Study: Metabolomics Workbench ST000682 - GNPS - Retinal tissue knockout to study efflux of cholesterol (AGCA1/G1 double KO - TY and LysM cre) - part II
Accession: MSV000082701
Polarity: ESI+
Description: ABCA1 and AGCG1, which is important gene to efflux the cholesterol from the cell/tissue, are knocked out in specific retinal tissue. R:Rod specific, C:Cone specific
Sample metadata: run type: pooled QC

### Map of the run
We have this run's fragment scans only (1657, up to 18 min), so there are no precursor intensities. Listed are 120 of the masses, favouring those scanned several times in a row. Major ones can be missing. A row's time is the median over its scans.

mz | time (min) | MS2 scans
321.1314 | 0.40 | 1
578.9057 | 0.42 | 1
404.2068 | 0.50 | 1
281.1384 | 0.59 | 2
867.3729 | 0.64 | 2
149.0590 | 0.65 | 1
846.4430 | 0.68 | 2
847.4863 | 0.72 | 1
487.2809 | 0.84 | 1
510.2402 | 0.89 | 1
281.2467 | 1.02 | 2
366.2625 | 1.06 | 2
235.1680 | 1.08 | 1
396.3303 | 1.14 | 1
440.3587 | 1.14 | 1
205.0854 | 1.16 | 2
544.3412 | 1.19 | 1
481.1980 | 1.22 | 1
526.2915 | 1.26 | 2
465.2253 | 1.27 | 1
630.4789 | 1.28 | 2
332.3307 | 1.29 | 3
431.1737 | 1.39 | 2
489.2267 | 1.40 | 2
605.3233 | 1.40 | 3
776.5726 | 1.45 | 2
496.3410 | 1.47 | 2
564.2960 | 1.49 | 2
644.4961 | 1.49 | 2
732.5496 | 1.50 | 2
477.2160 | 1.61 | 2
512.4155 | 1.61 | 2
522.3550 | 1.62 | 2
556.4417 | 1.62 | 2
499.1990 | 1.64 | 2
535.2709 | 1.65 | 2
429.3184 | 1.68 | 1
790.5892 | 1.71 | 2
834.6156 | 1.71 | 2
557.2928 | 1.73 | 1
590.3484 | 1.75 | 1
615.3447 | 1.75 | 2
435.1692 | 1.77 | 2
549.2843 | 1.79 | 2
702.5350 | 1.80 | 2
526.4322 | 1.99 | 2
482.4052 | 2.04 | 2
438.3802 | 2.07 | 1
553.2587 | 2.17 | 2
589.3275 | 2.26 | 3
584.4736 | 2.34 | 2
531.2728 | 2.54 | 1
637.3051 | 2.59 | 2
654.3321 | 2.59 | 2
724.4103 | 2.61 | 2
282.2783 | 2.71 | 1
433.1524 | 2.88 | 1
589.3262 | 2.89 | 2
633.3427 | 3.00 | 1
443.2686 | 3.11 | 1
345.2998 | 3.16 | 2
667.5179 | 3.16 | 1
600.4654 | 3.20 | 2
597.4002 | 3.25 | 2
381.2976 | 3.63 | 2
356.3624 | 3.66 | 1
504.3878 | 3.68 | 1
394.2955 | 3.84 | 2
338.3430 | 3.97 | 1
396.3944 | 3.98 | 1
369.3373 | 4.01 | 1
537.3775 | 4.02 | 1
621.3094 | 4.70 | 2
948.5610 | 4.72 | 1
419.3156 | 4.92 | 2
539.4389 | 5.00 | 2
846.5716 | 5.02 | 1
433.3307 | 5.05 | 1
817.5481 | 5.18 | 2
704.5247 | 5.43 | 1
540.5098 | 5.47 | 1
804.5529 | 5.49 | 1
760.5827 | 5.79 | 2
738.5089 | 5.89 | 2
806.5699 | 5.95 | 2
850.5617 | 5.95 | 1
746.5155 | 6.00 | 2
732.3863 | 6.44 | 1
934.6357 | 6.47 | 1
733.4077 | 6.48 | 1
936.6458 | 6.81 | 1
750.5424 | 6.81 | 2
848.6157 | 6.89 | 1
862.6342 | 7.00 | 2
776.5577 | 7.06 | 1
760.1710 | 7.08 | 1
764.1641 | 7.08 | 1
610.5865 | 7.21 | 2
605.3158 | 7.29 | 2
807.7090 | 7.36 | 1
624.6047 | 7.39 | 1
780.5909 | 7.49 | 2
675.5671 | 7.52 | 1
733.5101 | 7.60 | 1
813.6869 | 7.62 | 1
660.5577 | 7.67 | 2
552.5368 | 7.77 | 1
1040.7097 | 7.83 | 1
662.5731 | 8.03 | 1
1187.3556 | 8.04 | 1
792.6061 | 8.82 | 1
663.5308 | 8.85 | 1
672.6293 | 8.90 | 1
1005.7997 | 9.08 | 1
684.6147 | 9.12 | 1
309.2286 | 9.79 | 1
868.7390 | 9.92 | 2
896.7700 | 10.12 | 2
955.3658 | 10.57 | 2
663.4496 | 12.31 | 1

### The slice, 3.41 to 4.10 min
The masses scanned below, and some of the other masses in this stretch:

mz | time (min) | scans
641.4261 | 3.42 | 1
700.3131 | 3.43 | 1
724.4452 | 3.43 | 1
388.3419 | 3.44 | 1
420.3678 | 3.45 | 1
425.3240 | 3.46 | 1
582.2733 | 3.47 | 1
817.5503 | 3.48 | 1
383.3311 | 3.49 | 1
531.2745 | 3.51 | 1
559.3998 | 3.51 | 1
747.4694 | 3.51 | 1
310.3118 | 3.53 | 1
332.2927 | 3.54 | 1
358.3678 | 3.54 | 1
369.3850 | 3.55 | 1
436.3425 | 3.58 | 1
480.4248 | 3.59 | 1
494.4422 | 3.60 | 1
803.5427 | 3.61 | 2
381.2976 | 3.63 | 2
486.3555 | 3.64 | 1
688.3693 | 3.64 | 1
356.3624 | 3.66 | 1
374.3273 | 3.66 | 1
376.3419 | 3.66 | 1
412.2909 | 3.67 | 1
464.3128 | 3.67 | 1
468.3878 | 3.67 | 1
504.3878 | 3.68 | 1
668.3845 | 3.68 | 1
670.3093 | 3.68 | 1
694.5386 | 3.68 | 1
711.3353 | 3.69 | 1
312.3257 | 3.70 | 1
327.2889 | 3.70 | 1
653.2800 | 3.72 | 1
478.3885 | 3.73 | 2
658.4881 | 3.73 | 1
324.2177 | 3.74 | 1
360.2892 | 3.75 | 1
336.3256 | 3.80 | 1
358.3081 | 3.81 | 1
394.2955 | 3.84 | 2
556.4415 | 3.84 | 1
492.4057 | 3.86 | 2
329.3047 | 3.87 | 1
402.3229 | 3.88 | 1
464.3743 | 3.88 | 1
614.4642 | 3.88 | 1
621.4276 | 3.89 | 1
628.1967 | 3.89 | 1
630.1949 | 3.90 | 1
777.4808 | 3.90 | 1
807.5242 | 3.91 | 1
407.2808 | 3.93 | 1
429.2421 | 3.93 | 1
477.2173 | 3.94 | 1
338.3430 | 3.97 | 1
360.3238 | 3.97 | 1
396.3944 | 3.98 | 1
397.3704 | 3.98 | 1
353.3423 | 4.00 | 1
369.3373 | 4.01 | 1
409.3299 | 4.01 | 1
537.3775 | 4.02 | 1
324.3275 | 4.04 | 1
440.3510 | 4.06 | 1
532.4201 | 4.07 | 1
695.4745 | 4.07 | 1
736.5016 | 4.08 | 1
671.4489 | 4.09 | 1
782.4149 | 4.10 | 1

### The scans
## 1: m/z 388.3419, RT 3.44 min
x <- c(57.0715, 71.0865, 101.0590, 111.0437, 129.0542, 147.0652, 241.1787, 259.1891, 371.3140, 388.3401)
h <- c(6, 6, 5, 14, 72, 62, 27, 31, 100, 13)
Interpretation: [M+NH4]+ of C22H42O4, probably Di(2-ethylhexyl) adipate, CCCCC(CC)COC(=O)CCCCC(=O)OCC(CC)CCCC. Confidence 0.84. Class: Fatty Acyls.
Candidates for C22H42O4 [M+NH4]+, with the chance of each: Di(2-ethylhexyl) adipate, CCCCC(CC)COC(=O)CCCCC(=O)OCC(CC)CCCC (0.84); Dioctyl adipate, CCCCCCCCOC(=O)CCCCC(=O)OCCCCCCCC (0.07); other (0.09)

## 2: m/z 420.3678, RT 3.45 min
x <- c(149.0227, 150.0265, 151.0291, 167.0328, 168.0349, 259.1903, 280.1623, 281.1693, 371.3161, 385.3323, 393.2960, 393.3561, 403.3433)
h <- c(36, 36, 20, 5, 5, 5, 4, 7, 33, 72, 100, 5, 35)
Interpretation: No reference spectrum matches. Formula: undetermined. Mass differences fit NH3 to 403.3433, H2O + NH3 to 385.3323.

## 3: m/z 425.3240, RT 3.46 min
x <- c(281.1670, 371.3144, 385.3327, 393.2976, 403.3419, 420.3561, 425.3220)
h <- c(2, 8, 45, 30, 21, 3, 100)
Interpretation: Ion formula probably C23H46NaO5+. Another ion of the same compound would help confirm this. Confidence 0.61.

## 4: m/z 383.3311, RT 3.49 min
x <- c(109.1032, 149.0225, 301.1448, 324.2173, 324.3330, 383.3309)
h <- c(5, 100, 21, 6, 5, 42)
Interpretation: Ion formula probably C27H43O+. This spectrum alone may not be enough to confirm it. Much of the strong signal is not assigned to this ion.

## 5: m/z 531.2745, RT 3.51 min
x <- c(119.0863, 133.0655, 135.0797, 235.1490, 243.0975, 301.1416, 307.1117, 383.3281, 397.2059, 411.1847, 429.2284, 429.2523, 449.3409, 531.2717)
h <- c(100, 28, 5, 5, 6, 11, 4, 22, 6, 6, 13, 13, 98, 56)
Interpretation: Ion formula probably C33H39O6+. Another ion of the same compound would help confirm this.

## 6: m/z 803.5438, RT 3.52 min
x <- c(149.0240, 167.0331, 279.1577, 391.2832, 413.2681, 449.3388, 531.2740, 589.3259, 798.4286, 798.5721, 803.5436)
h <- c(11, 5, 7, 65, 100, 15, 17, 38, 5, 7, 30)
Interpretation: Ion formula probably C48H76NaO8+. Confidence 0.87. Class: Benzene and substituted derivatives.

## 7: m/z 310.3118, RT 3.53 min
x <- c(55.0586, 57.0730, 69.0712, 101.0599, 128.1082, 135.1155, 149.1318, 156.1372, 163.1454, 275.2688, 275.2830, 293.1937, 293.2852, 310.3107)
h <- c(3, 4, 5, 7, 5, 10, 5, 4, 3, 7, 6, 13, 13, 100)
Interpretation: Ion formula probably C20H40NO+.

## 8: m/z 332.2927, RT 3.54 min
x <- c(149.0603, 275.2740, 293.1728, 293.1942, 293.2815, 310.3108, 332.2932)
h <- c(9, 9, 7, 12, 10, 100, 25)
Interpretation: Ion formula probably C20H39NNaO+. Much of the strong signal is not assigned to this ion.

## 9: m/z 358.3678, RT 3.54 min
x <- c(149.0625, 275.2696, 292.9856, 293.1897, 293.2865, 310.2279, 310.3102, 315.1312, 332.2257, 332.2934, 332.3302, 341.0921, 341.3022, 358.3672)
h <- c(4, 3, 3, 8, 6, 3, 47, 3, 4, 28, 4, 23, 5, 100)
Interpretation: Ion formula probably C22H48NO2+.

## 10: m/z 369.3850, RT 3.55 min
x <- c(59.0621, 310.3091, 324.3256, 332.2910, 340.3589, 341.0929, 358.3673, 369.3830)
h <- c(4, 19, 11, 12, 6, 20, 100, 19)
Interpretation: Ion formula probably C23H49N2O+. Much of the strong signal is not assigned to this ion.

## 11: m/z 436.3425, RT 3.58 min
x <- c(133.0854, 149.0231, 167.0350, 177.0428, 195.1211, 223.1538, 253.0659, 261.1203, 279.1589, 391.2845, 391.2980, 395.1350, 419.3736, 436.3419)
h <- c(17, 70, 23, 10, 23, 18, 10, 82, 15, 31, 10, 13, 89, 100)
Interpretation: Fragment formulas: 391.2845 C24H39O4+, 279.1589 C16H23O4+, 167.0350 C8H7O4+, 149.0231 C8H5O3+. Ion formula probably C26H46NO4+.

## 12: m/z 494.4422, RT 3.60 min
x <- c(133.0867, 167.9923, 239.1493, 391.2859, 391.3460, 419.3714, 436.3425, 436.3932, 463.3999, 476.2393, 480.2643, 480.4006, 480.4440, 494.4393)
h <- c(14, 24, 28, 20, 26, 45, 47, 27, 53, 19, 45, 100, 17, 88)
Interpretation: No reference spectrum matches. Formula: undetermined. Mass differences fit CH5N to 463.3999. Low-mass fragments fit 133.0867 C6H13O3+.

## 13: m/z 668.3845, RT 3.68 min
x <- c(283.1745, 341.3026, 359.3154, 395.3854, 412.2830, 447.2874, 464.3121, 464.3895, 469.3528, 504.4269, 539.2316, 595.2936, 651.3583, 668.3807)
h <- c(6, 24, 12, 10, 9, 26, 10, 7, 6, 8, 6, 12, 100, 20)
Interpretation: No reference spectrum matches. Formula: undetermined. Mass differences fit NH3 to 651.3583.

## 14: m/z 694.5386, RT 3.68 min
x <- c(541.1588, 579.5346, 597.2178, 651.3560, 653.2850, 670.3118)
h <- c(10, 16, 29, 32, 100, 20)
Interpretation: Ion formula probably C37H77NO8P+. Much of the strong signal is not assigned to this ion.

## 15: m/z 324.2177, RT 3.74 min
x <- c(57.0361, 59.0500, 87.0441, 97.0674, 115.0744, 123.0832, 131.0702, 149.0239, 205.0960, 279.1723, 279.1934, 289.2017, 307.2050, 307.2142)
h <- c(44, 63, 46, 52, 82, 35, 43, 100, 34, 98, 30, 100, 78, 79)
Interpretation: Fragments: 149.0239 C8H5O3+, 59.0500 C3H7O+. Ion formula probably C18H30NO4+.

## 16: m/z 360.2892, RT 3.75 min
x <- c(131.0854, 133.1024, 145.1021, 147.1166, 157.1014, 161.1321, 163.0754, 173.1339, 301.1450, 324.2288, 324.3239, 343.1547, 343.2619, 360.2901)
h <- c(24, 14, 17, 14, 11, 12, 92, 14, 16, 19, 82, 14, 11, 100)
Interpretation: Assigned ions: 163.0754 C10H11O2+, 131.0854 C10H11+. Ion formula C23H38NO2+; adduct and structure open. Confidence 0.97.

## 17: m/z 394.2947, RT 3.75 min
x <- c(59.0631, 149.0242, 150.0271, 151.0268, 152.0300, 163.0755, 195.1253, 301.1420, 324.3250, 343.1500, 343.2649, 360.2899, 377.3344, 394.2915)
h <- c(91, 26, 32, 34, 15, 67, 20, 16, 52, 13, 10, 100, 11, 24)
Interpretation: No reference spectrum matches. Formula: undetermined.

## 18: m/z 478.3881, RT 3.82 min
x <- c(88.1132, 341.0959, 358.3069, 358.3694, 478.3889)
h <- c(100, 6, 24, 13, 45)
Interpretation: Ion formula probably C29H52NO4+. A better scan would help confirm this. Confidence 0.89.

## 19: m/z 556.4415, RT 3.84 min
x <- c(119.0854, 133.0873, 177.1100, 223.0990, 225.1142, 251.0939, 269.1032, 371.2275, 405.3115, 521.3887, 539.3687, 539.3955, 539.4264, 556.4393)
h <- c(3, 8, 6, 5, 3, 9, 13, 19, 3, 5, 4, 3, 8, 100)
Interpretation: Fragment formulas: 371.2275 C16H35O9+, 119.0854 C9H11+. C28H62NO9+; most likely C28H58O9 as [M+NH4]+. No structure assigned.

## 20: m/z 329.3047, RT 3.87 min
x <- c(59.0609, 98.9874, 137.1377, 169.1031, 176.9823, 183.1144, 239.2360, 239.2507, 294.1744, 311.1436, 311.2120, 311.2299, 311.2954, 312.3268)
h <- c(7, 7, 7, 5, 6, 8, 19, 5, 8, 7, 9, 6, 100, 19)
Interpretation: Peaks explained: 311.2954 C20H39O2+, 239.2360 C16H31O+. C20H41O3+; most likely C20H40O3 as [M+H]+. No structure assigned. Confidence 0.76.
Candidates for C20H40O3 [M+H]+, with the chance of each: Glycol stearate, CCCCCCCCCCCCCCCCCC(=O)OCCO (0.33); 2-hydroxyphytanic acid, CC(C)CCCC(C)CCCC(C)CCCC(C)C(O)C(=O)O (0.07); 3-hydroxyeicosanoate, CCCCCCCCCCCCCCCCCC(O)CC(=O)O (0.06); other (0.54)

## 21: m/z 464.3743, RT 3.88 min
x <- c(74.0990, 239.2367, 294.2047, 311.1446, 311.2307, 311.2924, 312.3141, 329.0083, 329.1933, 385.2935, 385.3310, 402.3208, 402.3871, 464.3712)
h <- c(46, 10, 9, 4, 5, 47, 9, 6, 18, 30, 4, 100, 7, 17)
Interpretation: Ion formula probably C28H50NO4+. A better scan would help confirm this. Much of the strong signal is not assigned to this ion.

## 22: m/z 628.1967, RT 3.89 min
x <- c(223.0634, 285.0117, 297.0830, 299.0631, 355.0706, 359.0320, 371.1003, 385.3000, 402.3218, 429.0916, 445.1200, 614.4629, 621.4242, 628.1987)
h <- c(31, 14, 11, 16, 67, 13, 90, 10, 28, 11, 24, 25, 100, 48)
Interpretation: Likely siloxane background ion. A better scan would help confirm this. Confidence 0.93.

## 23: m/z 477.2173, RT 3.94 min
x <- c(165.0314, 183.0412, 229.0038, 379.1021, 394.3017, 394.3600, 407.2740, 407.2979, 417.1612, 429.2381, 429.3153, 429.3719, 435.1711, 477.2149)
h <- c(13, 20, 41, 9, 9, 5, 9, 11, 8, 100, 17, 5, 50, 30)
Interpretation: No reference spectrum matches. Tentative formulas, best first: C22H39O7P2+, score 0.10. Mass differences fit C3H6 to 435.1711.

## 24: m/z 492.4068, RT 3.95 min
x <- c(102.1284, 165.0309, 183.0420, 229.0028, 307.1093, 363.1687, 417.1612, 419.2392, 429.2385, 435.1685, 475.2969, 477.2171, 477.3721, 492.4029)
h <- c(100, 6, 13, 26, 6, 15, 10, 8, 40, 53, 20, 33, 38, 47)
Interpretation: Ion formula probably C30H54NO4+. This spectrum alone may not be enough to confirm it. Much of the strong signal is not assigned to this ion.

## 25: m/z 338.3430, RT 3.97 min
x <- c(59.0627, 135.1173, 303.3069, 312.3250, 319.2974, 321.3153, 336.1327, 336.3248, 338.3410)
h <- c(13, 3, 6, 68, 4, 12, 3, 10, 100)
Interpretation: C22H44NO+; most likely C22H43NO as [M+H]+. No structure assigned. Confidence 0.73.

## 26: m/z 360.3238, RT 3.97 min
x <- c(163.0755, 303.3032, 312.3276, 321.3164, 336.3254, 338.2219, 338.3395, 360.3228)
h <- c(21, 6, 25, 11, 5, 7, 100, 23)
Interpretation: Elutes with scan 25, and the two masses fit one molecule, C22H43NO, as [M+H]+ there and [M+Na]+ here. That would make the ion C22H43NNaO+.

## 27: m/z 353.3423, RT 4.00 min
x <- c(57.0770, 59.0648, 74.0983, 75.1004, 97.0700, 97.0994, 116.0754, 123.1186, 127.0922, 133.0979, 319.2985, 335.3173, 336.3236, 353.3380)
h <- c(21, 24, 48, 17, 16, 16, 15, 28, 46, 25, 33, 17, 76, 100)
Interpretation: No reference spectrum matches. Formula: undetermined.

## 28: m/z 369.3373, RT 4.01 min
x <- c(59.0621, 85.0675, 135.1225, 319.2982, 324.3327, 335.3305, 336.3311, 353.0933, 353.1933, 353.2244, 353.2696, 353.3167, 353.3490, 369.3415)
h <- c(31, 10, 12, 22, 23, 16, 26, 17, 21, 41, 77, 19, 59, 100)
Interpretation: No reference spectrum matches. Formula: undetermined.

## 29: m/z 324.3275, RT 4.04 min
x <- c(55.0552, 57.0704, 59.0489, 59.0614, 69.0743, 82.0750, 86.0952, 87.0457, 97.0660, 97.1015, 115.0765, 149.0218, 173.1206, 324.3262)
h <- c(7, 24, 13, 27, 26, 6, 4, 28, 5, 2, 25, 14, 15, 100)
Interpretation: Ion formula probably C21H42NO+. This spectrum alone may not be enough to confirm it.

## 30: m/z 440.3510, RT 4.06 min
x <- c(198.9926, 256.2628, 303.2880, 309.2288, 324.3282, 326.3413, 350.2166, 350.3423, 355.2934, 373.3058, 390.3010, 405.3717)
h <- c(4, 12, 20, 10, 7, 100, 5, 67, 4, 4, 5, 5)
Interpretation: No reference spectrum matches. Tentative formulas, best first: C29H46NO2+, score 0.44.

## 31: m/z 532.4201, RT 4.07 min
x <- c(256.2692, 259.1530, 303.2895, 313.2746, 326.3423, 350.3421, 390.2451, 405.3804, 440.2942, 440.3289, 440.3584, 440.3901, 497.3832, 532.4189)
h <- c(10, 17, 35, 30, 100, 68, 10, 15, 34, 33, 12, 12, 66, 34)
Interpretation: Ion formula probably C29H58NO7+. Confidence 0.87. Class: Glycerolipids. A better scan would help confirm this.

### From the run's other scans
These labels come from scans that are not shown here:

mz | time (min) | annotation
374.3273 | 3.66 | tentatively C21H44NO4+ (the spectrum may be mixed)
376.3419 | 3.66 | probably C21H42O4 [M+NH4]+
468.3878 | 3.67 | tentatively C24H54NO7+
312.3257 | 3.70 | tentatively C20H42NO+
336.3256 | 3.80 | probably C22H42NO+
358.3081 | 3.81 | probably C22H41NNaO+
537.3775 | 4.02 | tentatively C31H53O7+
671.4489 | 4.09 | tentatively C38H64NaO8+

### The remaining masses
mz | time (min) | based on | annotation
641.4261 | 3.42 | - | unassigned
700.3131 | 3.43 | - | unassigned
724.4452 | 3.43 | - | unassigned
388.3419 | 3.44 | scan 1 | likely Di(2-ethylhexyl) adipate, C22H42O4 [M+NH4]+, usually a lab contaminant
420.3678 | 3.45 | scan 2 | unassigned
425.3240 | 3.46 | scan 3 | tentatively C23H46NaO5+
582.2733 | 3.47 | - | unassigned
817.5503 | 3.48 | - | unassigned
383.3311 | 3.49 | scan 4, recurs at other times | tentatively C27H43O+ (the spectrum may be mixed) (perhaps background, or a peak's tail)
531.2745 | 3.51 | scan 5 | tentatively C33H39O6+
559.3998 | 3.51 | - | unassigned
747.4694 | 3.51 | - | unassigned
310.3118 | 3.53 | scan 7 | tentatively C20H40NO+
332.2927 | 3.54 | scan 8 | tentatively C20H39NNaO+ (the spectrum may be mixed)
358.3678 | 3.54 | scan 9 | tentatively C22H48NO2+
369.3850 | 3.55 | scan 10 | tentatively C23H49N2O+ (the spectrum may be mixed)
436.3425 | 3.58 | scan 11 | tentatively C26H46NO4+
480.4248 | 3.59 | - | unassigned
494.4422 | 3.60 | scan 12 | unassigned
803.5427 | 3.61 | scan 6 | tentatively C48H76NaO8+
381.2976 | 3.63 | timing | probably [M+Na]+ of the molecule that gives 376.3419 (C21H42O4)
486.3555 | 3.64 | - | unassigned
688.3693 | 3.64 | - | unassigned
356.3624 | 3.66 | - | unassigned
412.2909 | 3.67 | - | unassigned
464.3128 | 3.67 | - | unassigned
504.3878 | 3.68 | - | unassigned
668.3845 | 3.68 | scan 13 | unassigned
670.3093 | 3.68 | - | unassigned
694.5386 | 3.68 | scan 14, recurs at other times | tentatively C37H77NO8P+ (the spectrum may be mixed) (perhaps background, or a peak's tail)
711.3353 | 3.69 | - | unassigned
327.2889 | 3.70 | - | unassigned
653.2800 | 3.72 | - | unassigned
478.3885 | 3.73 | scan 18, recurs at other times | tentatively C29H52NO4+ (perhaps background, or a peak's tail)
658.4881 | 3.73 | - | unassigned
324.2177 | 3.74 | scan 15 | tentatively C18H30NO4+
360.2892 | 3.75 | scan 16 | C23H38NO2+
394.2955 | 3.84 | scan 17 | unassigned
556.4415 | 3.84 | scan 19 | probably C28H58O9 [M+NH4]+
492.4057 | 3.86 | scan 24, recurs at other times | tentatively C30H54NO4+ (the spectrum may be mixed) (perhaps background, or a peak's tail)
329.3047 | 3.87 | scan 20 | probably C20H40O3 [M+H]+
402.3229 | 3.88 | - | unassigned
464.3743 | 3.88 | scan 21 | tentatively C28H50NO4+ (the spectrum may be mixed)
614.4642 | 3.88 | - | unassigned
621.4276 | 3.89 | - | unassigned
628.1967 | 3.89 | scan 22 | probably a siloxane background ion
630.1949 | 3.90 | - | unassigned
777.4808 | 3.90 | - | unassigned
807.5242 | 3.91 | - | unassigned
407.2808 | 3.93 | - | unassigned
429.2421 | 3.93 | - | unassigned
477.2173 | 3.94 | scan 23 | unassigned
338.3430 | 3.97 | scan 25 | probably C22H43NO [M+H]+
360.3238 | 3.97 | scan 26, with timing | probably [M+Na]+ of the molecule that gives 338.3430 (C22H43NO)
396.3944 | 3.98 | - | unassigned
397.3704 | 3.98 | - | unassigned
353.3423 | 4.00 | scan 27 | unassigned
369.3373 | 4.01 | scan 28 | unassigned
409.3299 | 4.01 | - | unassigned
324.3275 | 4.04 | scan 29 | tentatively C21H42NO+
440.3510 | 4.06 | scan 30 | unassigned
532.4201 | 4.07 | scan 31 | tentatively C29H58NO7+
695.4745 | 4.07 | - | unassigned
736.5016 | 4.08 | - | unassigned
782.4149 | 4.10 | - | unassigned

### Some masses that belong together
- At 3.66 min, 2 masses probably come from one molecule, C21H42O4: 376.3419 [M+NH4]+ and 381.2976 [M+Na]+.
- At 3.97 min, 2 masses probably come from one molecule, C22H43NO: 338.3430 [M+H]+ and 360.3238 [M+Na]+.